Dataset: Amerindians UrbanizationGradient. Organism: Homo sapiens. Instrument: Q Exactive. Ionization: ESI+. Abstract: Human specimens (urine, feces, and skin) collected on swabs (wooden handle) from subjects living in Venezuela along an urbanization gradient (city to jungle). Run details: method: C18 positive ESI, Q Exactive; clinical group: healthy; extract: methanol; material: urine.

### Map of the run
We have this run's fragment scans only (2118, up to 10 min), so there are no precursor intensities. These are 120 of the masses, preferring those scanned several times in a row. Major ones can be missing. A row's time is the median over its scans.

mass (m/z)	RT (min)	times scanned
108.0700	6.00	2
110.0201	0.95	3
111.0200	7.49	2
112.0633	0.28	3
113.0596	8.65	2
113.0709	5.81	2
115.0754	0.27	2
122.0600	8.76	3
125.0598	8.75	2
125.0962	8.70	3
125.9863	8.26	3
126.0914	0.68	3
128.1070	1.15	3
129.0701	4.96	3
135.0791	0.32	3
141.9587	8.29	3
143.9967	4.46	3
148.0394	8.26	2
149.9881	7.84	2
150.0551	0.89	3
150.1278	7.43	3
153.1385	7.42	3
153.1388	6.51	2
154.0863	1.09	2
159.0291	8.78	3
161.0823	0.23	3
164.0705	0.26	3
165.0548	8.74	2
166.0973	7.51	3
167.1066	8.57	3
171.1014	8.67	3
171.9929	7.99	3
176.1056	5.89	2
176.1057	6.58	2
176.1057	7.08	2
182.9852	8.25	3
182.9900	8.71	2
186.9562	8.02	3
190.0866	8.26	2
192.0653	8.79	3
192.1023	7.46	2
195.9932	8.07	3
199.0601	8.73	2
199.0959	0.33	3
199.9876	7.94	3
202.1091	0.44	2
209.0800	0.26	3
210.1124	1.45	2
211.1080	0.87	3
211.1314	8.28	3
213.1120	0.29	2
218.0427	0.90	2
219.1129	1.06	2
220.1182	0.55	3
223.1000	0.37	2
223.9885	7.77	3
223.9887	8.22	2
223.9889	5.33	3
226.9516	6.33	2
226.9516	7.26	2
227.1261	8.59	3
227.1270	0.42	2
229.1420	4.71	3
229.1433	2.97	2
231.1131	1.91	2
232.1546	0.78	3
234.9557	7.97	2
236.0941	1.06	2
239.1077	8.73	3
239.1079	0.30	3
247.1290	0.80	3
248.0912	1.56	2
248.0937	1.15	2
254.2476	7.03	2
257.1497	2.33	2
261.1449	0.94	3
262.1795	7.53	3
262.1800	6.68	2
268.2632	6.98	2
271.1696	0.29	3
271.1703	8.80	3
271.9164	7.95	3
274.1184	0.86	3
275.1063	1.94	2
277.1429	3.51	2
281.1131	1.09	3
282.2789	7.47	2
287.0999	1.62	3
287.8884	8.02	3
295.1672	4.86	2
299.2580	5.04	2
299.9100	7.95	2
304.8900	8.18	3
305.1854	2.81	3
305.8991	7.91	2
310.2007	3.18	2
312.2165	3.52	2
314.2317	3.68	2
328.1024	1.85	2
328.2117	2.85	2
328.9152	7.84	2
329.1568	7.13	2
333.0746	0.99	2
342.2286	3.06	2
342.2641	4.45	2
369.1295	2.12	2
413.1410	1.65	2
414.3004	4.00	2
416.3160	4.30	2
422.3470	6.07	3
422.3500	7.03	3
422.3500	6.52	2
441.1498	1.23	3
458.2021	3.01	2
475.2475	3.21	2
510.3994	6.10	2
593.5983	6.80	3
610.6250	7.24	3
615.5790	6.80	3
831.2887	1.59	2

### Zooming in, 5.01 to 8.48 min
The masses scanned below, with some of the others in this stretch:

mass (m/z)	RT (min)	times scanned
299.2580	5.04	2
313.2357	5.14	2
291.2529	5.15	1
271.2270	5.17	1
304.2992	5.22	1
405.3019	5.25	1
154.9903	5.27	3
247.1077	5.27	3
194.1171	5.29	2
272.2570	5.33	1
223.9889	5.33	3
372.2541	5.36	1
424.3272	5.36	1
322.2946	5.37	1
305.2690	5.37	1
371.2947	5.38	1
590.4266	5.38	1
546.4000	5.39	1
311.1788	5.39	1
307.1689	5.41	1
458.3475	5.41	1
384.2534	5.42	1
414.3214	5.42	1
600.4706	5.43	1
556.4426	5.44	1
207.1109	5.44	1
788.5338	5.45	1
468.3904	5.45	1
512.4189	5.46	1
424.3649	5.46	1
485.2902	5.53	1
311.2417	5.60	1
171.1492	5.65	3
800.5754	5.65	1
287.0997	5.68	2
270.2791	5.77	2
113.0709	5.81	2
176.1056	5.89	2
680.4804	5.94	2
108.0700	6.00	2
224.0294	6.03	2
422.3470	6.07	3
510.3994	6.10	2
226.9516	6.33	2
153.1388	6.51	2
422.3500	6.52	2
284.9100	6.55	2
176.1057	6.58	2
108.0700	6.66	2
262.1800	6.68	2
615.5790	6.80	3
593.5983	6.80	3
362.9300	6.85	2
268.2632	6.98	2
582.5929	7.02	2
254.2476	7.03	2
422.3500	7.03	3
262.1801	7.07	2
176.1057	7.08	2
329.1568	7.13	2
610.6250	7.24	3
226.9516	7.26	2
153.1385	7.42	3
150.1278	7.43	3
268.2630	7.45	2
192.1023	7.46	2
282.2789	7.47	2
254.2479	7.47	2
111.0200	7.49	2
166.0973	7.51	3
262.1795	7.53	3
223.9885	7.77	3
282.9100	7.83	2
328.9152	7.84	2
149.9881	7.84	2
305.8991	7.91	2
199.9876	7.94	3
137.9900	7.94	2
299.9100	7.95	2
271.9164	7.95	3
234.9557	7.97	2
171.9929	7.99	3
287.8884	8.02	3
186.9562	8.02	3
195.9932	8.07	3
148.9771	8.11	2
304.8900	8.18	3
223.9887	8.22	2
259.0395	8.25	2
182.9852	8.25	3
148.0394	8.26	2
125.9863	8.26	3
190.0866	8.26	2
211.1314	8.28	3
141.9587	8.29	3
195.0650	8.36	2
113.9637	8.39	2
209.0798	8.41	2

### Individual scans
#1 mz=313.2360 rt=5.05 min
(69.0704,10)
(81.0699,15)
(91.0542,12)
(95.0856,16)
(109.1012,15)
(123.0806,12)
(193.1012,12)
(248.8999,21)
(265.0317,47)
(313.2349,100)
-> Small ions: 123.0806 C8H11O+, 109.1012 C8H13+, 95.0856 C7H11+, 91.0542 C7H7+, 81.0699 C6H9+, 69.0704 C5H9+.

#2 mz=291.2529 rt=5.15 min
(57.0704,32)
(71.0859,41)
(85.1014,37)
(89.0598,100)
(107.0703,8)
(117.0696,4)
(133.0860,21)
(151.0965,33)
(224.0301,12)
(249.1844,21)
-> Likely 2-[2-(2-decoxyethoxy)ethoxy]ethanol, CCCCCCCCCCOCCOCCOCCO or a close isomer (C16H34O4, [M+H]+). Likely class: Organooxygen compounds.
Peak assignments:
- 57.0704 C4H9+
- 71.0859 C5H11+
- 85.1014 C6H13+
- 107.0703 C4H11O3+
- 151.0965 C6H15O4+

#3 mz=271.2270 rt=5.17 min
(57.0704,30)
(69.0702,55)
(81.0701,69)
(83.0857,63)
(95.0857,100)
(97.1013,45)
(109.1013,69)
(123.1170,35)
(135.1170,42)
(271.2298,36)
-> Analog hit: 8-hydroxy-8-(3-octyloxiran-2-yl)octanoic acid | CCCCCCCCC1OC1C(O)CCCCCCC(=O)O | [M+H]+ | delta -44.0262 | -C2H4O. Likely C16H30O3, observed as [M+H]+. The scaffold is a hypothesis.
Peak assignments:
- 57.0704 C4H9+
- 69.0702 C5H9+
- 81.0701 C6H9+
- 83.0857 C6H11+
- 95.0857 C7H11+
- 97.1013 C7H13+
- 109.1013 C8H13+
- 123.1170 C9H15+
- 135.1170 C10H15+
- 271.2298 C16H31O3+ precursor

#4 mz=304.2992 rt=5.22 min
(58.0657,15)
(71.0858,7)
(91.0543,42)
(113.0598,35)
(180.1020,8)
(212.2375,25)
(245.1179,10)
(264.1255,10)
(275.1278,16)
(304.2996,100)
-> The ion is C21H38N+. Likely class: Benzene and substituted derivatives.
Peak assignments:
- 58.0657 C3H8N+
- 71.0858 C5H11+
- 91.0543 C7H7+
- 212.2375 C14H30N+
- 304.2996 C21H38N+ precursor

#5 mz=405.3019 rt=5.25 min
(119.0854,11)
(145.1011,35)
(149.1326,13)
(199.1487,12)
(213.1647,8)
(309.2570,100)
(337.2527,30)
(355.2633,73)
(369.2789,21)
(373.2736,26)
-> Tentative: methyl (3alpha)-3-hydroxy-12-oxocholan-24-oate (C25H40O4, [M+H]+), COC(=O)CCC(C)C1CCC2C3CCC4CC(O)CCC4(C)C3CC(=O)C12C, or a close isomer.
Peak assignments:
- 119.0854 C9H11+
- 145.1011 C11H13+
- 149.1326 C11H17+
- 199.1487 C15H19+
- 213.1647 C16H21+
- 309.2570 C23H33+
- 337.2527 C24H33O+
- 355.2633 C24H35O2+
- 369.2789 C25H37O2+
- 373.2736 C24H37O3+

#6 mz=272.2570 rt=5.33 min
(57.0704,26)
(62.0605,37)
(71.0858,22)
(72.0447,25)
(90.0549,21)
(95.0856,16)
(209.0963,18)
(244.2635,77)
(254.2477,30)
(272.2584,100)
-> Fragments are those of a N-acylethanolamine. Mass fits NAE 14:0, C16H33NO2, as [M+H]+. The spectrum gives chain length, not branching or attachment site.
Peak assignments:
- 57.0704 C4H9+
- 62.0605 C2H8NO+
- 71.0858 C5H11+
- 72.0447 C3H6NO+
- 90.0549 C3H8NO2+
- 95.0856 C7H11+
- 244.2635 C15H34NO+
- 254.2477 C16H32NO+
- 272.2584 C16H34NO2+ precursor

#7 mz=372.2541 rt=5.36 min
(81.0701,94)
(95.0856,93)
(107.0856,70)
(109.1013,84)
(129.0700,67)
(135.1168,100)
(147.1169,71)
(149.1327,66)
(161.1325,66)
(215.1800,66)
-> Ion C23H34NO3+, likely [M+NH4]+ of C23H30O3; structure open. A better scan would help confirm this.
Peak assignments:
- 81.0701 C6H9+
- 95.0856 C7H11+
- 107.0856 C8H11+
- 109.1013 C8H13+
- 129.0700 C10H9+
- 135.1168 C10H15+
- 147.1169 C11H15+
- 149.1327 C11H17+
- 161.1325 C12H17+
- 215.1800 C16H23+

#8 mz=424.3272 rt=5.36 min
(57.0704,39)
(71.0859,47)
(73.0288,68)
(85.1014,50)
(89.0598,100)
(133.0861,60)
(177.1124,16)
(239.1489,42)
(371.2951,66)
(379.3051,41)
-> Ion C21H46NO7+, likely [M+NH4]+ of C21H42O7; structure open.
Peak assignments:
- 57.0704 C4H9+
- 71.0859 C5H11+
- 73.0288 C3H5O2+
- 85.1014 C6H13+
- 89.0598 C4H9O2+
- 133.0861 C6H13O3+
- 177.1124 C8H17O4+
- 239.1489 C10H23O6+
- 379.3051 C20H43O6+
Ranked candidates for C21H42O7 [M+NH4]+:
- CCCCCCCCCCOCCOCCOCCOCCOCCOC=O (in silico): 17%
- not listed: 83%

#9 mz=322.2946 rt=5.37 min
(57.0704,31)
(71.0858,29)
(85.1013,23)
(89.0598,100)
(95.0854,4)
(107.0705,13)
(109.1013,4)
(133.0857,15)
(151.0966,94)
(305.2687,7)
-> Likely 2-[2-(2-undecoxyethoxy)ethoxy]ethanol, CCCCCCCCCCCOCCOCCOCCO or a close isomer (C17H36O4, [M+NH4]+).
Peak assignments:
- 57.0704 C4H9+
- 71.0858 C5H11+
- 85.1013 C6H13+
- 107.0705 C4H11O3+
- 151.0966 C6H15O4+
- 305.2687 C17H37O4+

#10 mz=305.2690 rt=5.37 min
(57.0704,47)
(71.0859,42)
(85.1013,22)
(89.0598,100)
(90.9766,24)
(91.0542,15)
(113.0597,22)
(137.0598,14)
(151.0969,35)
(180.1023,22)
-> Appears at about the same time as scan 9, and the two masses fit one molecule, C17H36O4, as [M+NH4]+ there and [M+H]+ here. [M+H]+ of C17H36O4; a weak lead is 2-[2-(2-undecoxyethoxy)ethoxy]ethanol, CCCCCCCCCCCOCCOCCOCCO or something close to it.
Peak assignments:
- 57.0704 C4H9+
- 71.0859 C5H11+
- 85.1013 C6H13+
- 91.0542 C7H7+
- 113.0597 C6H9O2+
- 151.0969 C6H15O4+

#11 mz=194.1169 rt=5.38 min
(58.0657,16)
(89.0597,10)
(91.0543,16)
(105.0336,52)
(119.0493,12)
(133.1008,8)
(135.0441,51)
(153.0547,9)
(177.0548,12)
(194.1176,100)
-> Tentative composition C11H16NO2+.
Peak assignments:
- 58.0657 C3H8N+
- 91.0543 C7H7+
- 105.0336 C7H5O+
- 119.0493 C8H7O+
- 133.1008 C10H13+
- 135.0441 C8H7O2+
- 194.1176 C11H16NO2+ precursor

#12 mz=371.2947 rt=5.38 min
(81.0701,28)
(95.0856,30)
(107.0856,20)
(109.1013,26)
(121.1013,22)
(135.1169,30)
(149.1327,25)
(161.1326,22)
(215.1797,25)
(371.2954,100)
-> The ion is C25H39O2+.
Peak assignments:
- 81.0701 C6H9+
- 95.0856 C7H11+
- 107.0856 C8H11+
- 109.1013 C8H13+
- 121.1013 C9H13+
- 135.1169 C10H15+
- 149.1327 C11H17+
- 161.1326 C12H17+
- 215.1797 C16H23+
- 371.2954 C25H39O2+ precursor

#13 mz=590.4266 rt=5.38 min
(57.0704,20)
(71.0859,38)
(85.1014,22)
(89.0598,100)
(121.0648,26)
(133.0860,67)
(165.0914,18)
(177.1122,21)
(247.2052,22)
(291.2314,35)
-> [M+NH4]+ of C31H56O9; a weak lead is CCCCCCCCCc1ccc(OCCOCCOCCOCCOCCOCCOCCOCCO)cc1 or something close to it.
Peak assignments:
- 57.0704 C4H9+
- 71.0859 C5H11+
- 85.1014 C6H13+
- 121.0648 C8H9O+
- 165.0914 C10H13O2+
- 247.2052 C17H27O+
- 291.2314 C19H31O2+
Ranked candidates for C31H56O9 [M+NH4]+:
- CCCCCCCCCc1ccc(OCCOCCOCCOCCOCCOCCOCCOCCO)cc1: 30%
- CCCCCCC(C)(C)c1ccc(OCCOCCOCCOCCOCCOCCOCCOCCO)cc1: 20%
- not listed: 50%

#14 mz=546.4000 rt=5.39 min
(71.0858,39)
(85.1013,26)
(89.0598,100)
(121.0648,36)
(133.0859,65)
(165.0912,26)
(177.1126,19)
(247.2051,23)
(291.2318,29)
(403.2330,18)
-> [M+NH4]+ of C29H52O8; a weak lead is CCCCCCCCCc1ccc(OCCOCCOCCOCCOCCOCCOCCO)cc1 or something close to it.
Peak assignments:
- 71.0858 C5H11+
- 85.1013 C6H13+
- 121.0648 C8H9O+
- 165.0912 C10H13O2+
- 247.2051 C17H27O+
- 291.2318 C19H31O2+
- 403.2330 C20H35O8+
Ranked candidates for C29H52O8 [M+NH4]+:
- CCCCCCCCCc1ccc(OCCOCCOCCOCCOCCOCCOCCO)cc1: 22%
- CCCCCCC(C)(C)c1ccc(OCCOCCOCCOCCOCCOCCOCCO)cc1: 18%
- not listed: 60%

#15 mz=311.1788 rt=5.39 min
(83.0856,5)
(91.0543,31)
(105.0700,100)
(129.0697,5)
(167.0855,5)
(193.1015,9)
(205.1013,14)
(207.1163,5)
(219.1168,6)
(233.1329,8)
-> Ranked ion formulas (unconfirmed): C24H23+, score 0.82; C16H27N2O2S+, score 0.12. If C24H23+: assigned product ions: 233.1329 C18H17+, 219.1168 C17H15+, 207.1163 C16H15+, 205.1013 C16H13+, 193.1015 C15H13+, 167.0855 C13H11+, 129.0697 C10H9+, 105.0700 C8H9+, 91.0543 C7H7+, 83.0856 C6H11+.

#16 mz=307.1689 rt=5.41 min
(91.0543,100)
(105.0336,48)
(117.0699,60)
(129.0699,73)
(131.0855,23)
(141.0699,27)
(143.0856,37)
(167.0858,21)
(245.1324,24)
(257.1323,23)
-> Ion C21H23O2+, likely [M+H]+ of C21H22O2; structure open.
Peak assignments:
- 91.0543 C7H7+
- 105.0336 C7H5O+
- 117.0699 C9H9+
- 129.0699 C10H9+
- 131.0855 C10H11+
- 141.0699 C11H9+
- 143.0856 C11H11+
- 167.0858 C13H11+
- 245.1324 C19H17+
- 257.1323 C20H17+

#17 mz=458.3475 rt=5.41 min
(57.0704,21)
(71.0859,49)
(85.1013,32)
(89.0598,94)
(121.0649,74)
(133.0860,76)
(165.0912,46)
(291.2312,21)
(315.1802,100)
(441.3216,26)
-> Ion C25H48NO6+, likely [M+NH4]+ of C25H44O6; structure open.
Peak assignments:
- 57.0704 C4H9+
- 71.0859 C5H11+
- 85.1013 C6H13+
- 121.0649 C8H9O+
- 165.0912 C10H13O2+
- 315.1802 C16H27O6+
- 441.3216 C25H45O6+
Ranked candidates for C25H44O6 [M+NH4]+:
- CCCCCCC(C)(C)c1ccc(OCCOCCOCCOCCOCCO)cc1: 28%
- CCCCCCCCCc1ccc(OCCOCCOCCOCCOCCO)cc1: 14%
- not listed: 58%

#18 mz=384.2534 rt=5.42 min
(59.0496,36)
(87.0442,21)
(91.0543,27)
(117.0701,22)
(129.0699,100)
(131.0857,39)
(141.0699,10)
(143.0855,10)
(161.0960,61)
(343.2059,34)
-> Ion C24H34NO3+, likely [M+NH4]+ of C24H30O3; structure open.
Peak assignments:
- 59.0496 C3H7O+
- 87.0442 C4H7O2+
- 91.0543 C7H7+
- 117.0701 C9H9+
- 129.0699 C10H9+
- 131.0857 C10H11+
- 141.0699 C11H9+
- 143.0855 C11H11+
- 161.0960 C11H13O+

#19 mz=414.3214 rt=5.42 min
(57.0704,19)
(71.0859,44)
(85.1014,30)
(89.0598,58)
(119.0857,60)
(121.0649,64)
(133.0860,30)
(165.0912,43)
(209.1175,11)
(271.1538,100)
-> [M+NH4]+ of C23H40O5; a weak lead is nonoxynol 4, CCCCCCCCCc1ccc(OCCOCCOCCOCCO)cc1 or something close to it.
Peak assignments:
- 57.0704 C4H9+
- 71.0859 C5H11+
- 85.1014 C6H13+
- 119.0857 C9H11+
- 121.0649 C8H9O+
- 165.0912 C10H13O2+
- 209.1175 C12H17O3+
- 271.1538 C14H23O5+

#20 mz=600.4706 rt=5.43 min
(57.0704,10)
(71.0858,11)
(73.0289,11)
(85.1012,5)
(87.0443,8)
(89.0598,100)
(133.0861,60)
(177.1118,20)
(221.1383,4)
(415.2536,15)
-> Likely Polidocanol, CCCCCCCCCCCCOCCOCCOCCOCCOCCOCCOCCOCCOCCO or a close isomer (C30H62O10, [M+NH4]+).
Peak assignments:
- 57.0704 C4H9+
- 71.0858 C5H11+
- 73.0289 C3H5O2+
- 85.1012 C6H13+
- 87.0443 C4H7O2+
- 89.0598 C4H9O2+
- 133.0861 C6H13O3+
- 177.1118 C8H17O4+
- 415.2536 C18H39O10+

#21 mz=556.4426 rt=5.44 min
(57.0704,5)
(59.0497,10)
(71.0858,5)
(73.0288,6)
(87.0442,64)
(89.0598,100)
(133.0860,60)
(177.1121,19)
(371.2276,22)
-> [M+NH4]+ of C28H58O9; a weak lead is Octaethylene glycol monododecyl ether, CCCCCCCCCCCCOCCOCCOCCOCCOCCOCCOCCOCCO or something close to it.
Peak assignments:
- 57.0704 C4H9+
- 59.0497 C3H7O+
- 71.0858 C5H11+
- 73.0288 C3H5O2+
- 87.0442 C4H7O2+
- 89.0598 C4H9O2+
- 133.0860 C6H13O3+
- 177.1121 C8H17O4+
- 371.2276 C16H35O9+

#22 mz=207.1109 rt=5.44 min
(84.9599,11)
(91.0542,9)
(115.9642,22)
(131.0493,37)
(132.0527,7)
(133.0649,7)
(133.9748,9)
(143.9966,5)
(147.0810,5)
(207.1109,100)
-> Tentative composition C9H16N2NaO2+. Another ion of the same compound would help confirm this.

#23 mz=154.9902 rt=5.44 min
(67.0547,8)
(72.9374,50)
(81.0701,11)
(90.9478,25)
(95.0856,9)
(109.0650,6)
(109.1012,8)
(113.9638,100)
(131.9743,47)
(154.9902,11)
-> Likely inorganic or metal-containing ion.

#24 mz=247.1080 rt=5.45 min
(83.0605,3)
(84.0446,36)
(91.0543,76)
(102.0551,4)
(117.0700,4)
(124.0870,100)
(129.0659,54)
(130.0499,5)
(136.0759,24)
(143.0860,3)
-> [M+H]+ of C13H14N2O3, probably Antineoplaston A10, O=C1CCC(NC(=O)Cc2ccccc2)C(=O)N1.
Peak assignments:
- 84.0446 C4H6NO+
- 91.0543 C7H7+ benzyl/tropylium
- 129.0659 C5H9N2O2+ (*NC1CCC(=O)NC1=O)
- 130.0499 C5H8NO3+
- 136.0759 C8H10NO+ (*NC(=O)Cc1ccccc1)
Ranked candidates:
- Antineoplaston A10, O=C1CCC(NC(=O)Cc2ccccc2)C(=O)N1 as [M+H]+: 78%
- Phenylacetylglutamine, NC(=O)CCC(NC(=O)Cc1ccccc1)C(=O)O as [M+H-H2O]+: 14%
- not listed: 8%

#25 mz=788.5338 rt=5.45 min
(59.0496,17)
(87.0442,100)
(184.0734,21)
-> Small ions: 87.0442 C4H7O2+, 59.0496 C3H7O+.

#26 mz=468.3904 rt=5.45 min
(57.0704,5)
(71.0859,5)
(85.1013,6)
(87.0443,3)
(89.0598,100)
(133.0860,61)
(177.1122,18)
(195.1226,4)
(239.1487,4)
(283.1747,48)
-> Ion C24H54NO7+, likely [M+NH4]+ of C24H50O7; structure open.
Peak assignments:
- 57.0704 C4H9+
- 71.0859 C5H11+
- 85.1013 C6H13+
- 239.1487 C10H23O6+
- 283.1747 C12H27O7+
Ranked candidates for C24H50O7 [M+NH4]+:
- Hexaethylene glycol monododecyl ether, CCCCCCCCCCCCOCCOCCOCCOCCOCCOCCO: 38%
- CCCCCCCCCCC(C)OCCOCCOCCOCCOCCOCCO (in silico): 5%
- not listed: 57%

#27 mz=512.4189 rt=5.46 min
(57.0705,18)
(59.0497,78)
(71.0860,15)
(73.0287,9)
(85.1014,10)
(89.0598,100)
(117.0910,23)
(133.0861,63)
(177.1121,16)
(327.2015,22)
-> Ion C26H58NO8+, likely [M+NH4]+ of C26H54O8; structure open.
Peak assignments:
- 57.0705 C4H9+
- 59.0497 C3H7O+
- 71.0860 C5H11+
- 73.0287 C3H5O2+
- 85.1014 C6H13+
- 89.0598 C4H9O2+
- 117.0910 C6H13O2+
- 133.0861 C6H13O3+
- 177.1121 C8H17O4+
- 327.2015 C14H31O8+
Ranked candidates for C26H54O8 [M+NH4]+:
- Dodecylheptaglycol, CCCCCCCCCCCCOCCOCCOCCOCCOCCOCCOCCO: 47%
- CCCCCCCCCCC(C)OCCOCCOCCOCCOCCOCCOCCO (in silico): 3%
- not listed: 50%

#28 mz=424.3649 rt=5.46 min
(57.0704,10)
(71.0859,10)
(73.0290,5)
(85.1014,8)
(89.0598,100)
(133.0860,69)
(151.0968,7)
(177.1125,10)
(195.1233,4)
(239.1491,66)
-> Likely Laureth-5, CCCCCCCCCCCCOCCOCCOCCOCCOCCO or a close isomer (C22H46O6, [M+NH4]+).
Peak assignments:
- 57.0704 C4H9+
- 71.0859 C5H11+
- 73.0290 C3H5O2+
- 85.1014 C6H13+
- 151.0968 C6H15O4+
- 195.1233 C8H19O5+
- 239.1491 C10H23O6+
Ranked candidates for C22H46O6 [M+NH4]+:
- Laureth-5, CCCCCCCCCCCCOCCOCCOCCOCCOCCO: 49%
- CCCCCCCCCCC(C)OCCOCCOCCOCCOCCO: 17%
- CCCCCCCCCC(CC)OCCOCCOCCOCCOCCO: 9%
- CCCCCCCC(CCCC)OCCOCCOCCOCCOCCO: 4%
- not listed: 21%

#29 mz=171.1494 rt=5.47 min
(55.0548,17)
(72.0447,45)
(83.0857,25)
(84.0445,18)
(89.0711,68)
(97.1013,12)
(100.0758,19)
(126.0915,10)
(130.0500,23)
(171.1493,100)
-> Ion C9H19N2O+, likely [M+H]+ of C9H18N2O; structure open.
Peak assignments:
- 55.0548 C4H7+
- 72.0447 C3H6NO+
- 83.0857 C6H11+
- 84.0445 C4H6NO+
- 89.0711 C3H9N2O+
- 97.1013 C7H13+
- 100.0758 C5H10NO+
- 126.0915 C7H12NO+
- 171.1493 C9H19N2O+ precursor
Ranked candidates for C9H18N2O [M+H]+:
- 3-Cyclohexyl-1,1-dimethylurea, CN(C)C(=O)NC1CCCCC1: 14%
- not listed: 86%

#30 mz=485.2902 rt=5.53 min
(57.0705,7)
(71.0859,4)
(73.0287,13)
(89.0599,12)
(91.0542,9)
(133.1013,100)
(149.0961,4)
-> [M+H]+ of C29H40O6, probably CCCc1ccc(C2OC(C(O)CO)C3OC(c4ccc(CCC)cc4)OC(CCC)C3O2)cc1.
Peak assignments:
- 57.0705 C4H9+
- 71.0859 C5H11+
- 73.0287 C3H5O2+
- 91.0542 C7H7+ benzyl/tropylium
- 133.1013 C10H13+
Ranked candidates for C29H40O6 [M+H]+:
- CCCc1ccc(C2OC(C(O)CO)C3OC(c4ccc(CCC)cc4)OC(CCC)C3O2)cc1: 71%
- not listed: 29%

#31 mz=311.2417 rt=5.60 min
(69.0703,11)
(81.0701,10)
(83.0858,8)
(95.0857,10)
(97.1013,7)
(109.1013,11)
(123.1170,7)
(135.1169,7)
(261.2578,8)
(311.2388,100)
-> Small ions: 135.1169 C10H15+, 123.1170 C9H15+, 109.1013 C8H13+, 97.1013 C7H13+, 95.0857 C7H11+, 83.0858 C6H11+, 81.0701 C6H9+, 69.0703 C5H9+.

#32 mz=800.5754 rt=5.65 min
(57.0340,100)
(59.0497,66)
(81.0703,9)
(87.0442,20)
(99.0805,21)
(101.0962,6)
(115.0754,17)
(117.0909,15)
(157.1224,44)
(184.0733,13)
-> Tentative composition C44H83NO9P+. A better scan would help confirm this.
Peak assignments:
- 57.0340 C3H5O+
- 59.0497 C3H7O+
- 81.0703 C6H9+
- 87.0442 C4H7O2+
- 99.0805 C6H11O+
- 101.0962 C6H13O+
- 115.0754 C6H11O2+
- 117.0909 C6H13O2+
- 157.1224 C9H17O2+
- 184.0733 C5H15NO4P+

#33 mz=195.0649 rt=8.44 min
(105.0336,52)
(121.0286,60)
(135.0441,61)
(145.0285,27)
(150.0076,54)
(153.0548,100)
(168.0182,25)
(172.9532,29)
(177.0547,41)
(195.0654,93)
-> Formula only (level 4): C10H10O4, [M+H]+.
Peak assignments:
- 105.0336 C7H5O+
- 121.0286 C7H5O2+
- 135.0441 C8H7O2+
- 145.0285 C9H5O2+
- 153.0548 C8H9O3+
- 177.0547 C10H9O3+
- 195.0654 C10H11O4+ precursor

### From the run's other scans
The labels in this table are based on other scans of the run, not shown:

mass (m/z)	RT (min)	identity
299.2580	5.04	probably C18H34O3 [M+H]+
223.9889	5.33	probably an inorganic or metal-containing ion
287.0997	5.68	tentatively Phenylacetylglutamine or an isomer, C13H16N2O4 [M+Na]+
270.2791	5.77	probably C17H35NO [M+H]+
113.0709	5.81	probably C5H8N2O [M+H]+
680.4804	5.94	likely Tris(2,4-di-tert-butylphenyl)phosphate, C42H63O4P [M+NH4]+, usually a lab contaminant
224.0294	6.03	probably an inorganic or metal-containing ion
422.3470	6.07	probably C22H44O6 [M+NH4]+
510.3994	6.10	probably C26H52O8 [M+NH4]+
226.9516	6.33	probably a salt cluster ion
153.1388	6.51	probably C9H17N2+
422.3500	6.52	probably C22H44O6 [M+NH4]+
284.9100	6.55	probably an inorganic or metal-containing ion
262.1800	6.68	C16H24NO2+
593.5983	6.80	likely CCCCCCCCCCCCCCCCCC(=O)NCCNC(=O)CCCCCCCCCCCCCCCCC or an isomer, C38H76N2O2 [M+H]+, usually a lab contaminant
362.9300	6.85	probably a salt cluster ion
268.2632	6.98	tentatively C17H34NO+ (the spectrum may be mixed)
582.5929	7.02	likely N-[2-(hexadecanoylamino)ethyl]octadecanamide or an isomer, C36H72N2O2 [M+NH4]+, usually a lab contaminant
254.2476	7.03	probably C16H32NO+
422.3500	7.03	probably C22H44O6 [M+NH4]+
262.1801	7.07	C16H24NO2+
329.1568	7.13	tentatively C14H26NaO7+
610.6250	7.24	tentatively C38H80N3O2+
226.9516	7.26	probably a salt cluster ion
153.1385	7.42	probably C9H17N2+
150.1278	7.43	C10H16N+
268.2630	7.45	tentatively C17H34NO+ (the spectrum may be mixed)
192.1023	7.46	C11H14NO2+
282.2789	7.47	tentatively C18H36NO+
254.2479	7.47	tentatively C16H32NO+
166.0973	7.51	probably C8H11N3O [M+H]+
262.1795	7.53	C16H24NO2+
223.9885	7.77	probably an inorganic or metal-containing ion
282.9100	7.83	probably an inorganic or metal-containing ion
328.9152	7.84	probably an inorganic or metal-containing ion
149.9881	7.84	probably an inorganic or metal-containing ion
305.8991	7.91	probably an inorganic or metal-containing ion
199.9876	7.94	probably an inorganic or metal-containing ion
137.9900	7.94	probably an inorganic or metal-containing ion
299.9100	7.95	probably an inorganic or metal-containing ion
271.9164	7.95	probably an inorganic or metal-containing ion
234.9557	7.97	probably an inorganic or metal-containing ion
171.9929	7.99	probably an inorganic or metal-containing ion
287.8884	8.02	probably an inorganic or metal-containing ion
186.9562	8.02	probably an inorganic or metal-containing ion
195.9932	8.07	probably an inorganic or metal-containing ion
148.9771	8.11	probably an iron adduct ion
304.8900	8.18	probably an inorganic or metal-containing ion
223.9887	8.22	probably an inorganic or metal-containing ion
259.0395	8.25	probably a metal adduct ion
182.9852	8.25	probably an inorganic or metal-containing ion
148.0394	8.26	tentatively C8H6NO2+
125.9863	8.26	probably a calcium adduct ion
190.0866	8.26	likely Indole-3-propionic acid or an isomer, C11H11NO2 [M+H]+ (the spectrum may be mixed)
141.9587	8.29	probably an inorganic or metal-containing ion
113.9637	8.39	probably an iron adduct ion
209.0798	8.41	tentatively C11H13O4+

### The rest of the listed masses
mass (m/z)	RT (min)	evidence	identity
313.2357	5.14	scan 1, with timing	probably [M+Na]+ of the molecule that gives 291.2529 (likely 2-[2-(2-decoxyethoxy)ethoxy]ethanol or an isomer), usually a lab contaminant
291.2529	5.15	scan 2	likely 2-[2-(2-decoxyethoxy)ethoxy]ethanol or an isomer, C16H34O4 [M+H]+, usually a lab contaminant
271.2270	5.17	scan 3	probably C16H30O3 [M+H]+
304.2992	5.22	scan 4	C21H38N+
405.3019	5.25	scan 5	tentatively methyl (3alpha)-3-hydroxy-12-oxocholan-24-oate or an isomer, C25H40O4 [M+H]+
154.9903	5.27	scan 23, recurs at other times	probably an inorganic or metal-containing ion (perhaps background, or a peak's tail)
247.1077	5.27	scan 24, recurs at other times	likely Antineoplaston A10, C13H14N2O3 [M+H]+ (perhaps background, or a peak's tail)
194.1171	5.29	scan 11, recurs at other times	tentatively C11H16NO2+ (perhaps background, or a peak's tail)
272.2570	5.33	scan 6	NAE 14:0, C16H33NO2 [M+H]+
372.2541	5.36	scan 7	probably C23H30O3 [M+NH4]+
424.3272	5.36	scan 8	probably C21H42O7 [M+NH4]+
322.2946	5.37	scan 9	likely 2-[2-(2-undecoxyethoxy)ethoxy]ethanol or an isomer, C17H36O4 [M+NH4]+, usually a lab contaminant
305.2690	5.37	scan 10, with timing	probably [M+H]+ of the molecule that gives 322.2946 (likely 2-[2-(2-undecoxyethoxy)ethoxy]ethanol or an isomer), usually a lab contaminant
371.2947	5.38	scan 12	C25H39O2+
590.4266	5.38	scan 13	tentatively CCCCCCCCCc1ccc(OCCOCCOCCOCCOCCOCCOCCOCCO)cc1 or an isomer, C31H56O9 [M+NH4]+, usually a lab contaminant
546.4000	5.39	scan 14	tentatively CCCCCCCCCc1ccc(OCCOCCOCCOCCOCCOCCOCCO)cc1 or an isomer, C29H52O8 [M+NH4]+, usually a lab contaminant
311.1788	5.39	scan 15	not assigned
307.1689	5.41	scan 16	probably C21H22O2 [M+H]+
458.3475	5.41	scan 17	probably C25H44O6 [M+NH4]+
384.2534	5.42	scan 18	probably C24H30O3 [M+NH4]+
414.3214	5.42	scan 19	tentatively nonoxynol 4 or an isomer, C23H40O5 [M+NH4]+, usually a lab contaminant
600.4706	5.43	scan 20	likely Polidocanol or an isomer, C30H62O10 [M+NH4]+, usually a lab contaminant
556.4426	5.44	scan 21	tentatively Octaethylene glycol monododecyl ether or an isomer, C28H58O9 [M+NH4]+, usually a lab contaminant
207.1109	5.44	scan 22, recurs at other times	tentatively C9H16N2NaO2+ (perhaps background, or a peak's tail)
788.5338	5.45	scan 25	not assigned
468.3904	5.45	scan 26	probably C24H50O7 [M+NH4]+
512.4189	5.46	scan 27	probably C26H54O8 [M+NH4]+
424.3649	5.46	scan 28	likely Laureth-5 or an isomer, C22H46O6 [M+NH4]+, usually a lab contaminant
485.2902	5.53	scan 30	likely CCCc1ccc(C2OC(C(O)CO)C3OC(c4ccc(CCC)cc4)OC(CCC)C3O2)cc1, C29H40O6 [M+H]+
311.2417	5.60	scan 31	not assigned
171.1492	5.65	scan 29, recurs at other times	probably C9H18N2O [M+H]+ (perhaps background, or a peak's tail)
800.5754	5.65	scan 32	tentatively C44H83NO9P+
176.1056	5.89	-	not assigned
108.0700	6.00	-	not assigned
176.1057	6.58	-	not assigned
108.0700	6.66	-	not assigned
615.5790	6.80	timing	probably [M+Na]+ of the molecule that gives 593.5983 (C38H76N2O2), usually a lab contaminant
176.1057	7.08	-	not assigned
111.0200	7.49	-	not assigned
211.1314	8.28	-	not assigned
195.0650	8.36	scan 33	probably C10H10O4 [M+H]+

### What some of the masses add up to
- At 5.15 min, 2 masses probably come from one molecule, likely 2-[2-(2-decoxyethoxy)ethoxy]ethanol or an isomer (C16H34O4), usually a lab contaminant: 291.2529 [M+H]+ and 313.2357 [M+Na]+.
- At 5.37 min, 2 masses probably come from one molecule, likely 2-[2-(2-undecoxyethoxy)ethoxy]ethanol or an isomer (C17H36O4), usually a lab contaminant: 322.2946 [M+NH4]+ and 305.2690 [M+H]+.
- At 6.80 min, 2 masses probably come from one molecule, likely CCCCCCCCCCCCCCCCCC(=O)NCCNC(=O)CCCCCCCCCCCCCCCCC or an isomer (C38H76N2O2), usually a lab contaminant: 593.5983 [M+H]+ and 615.5790 [M+Na]+.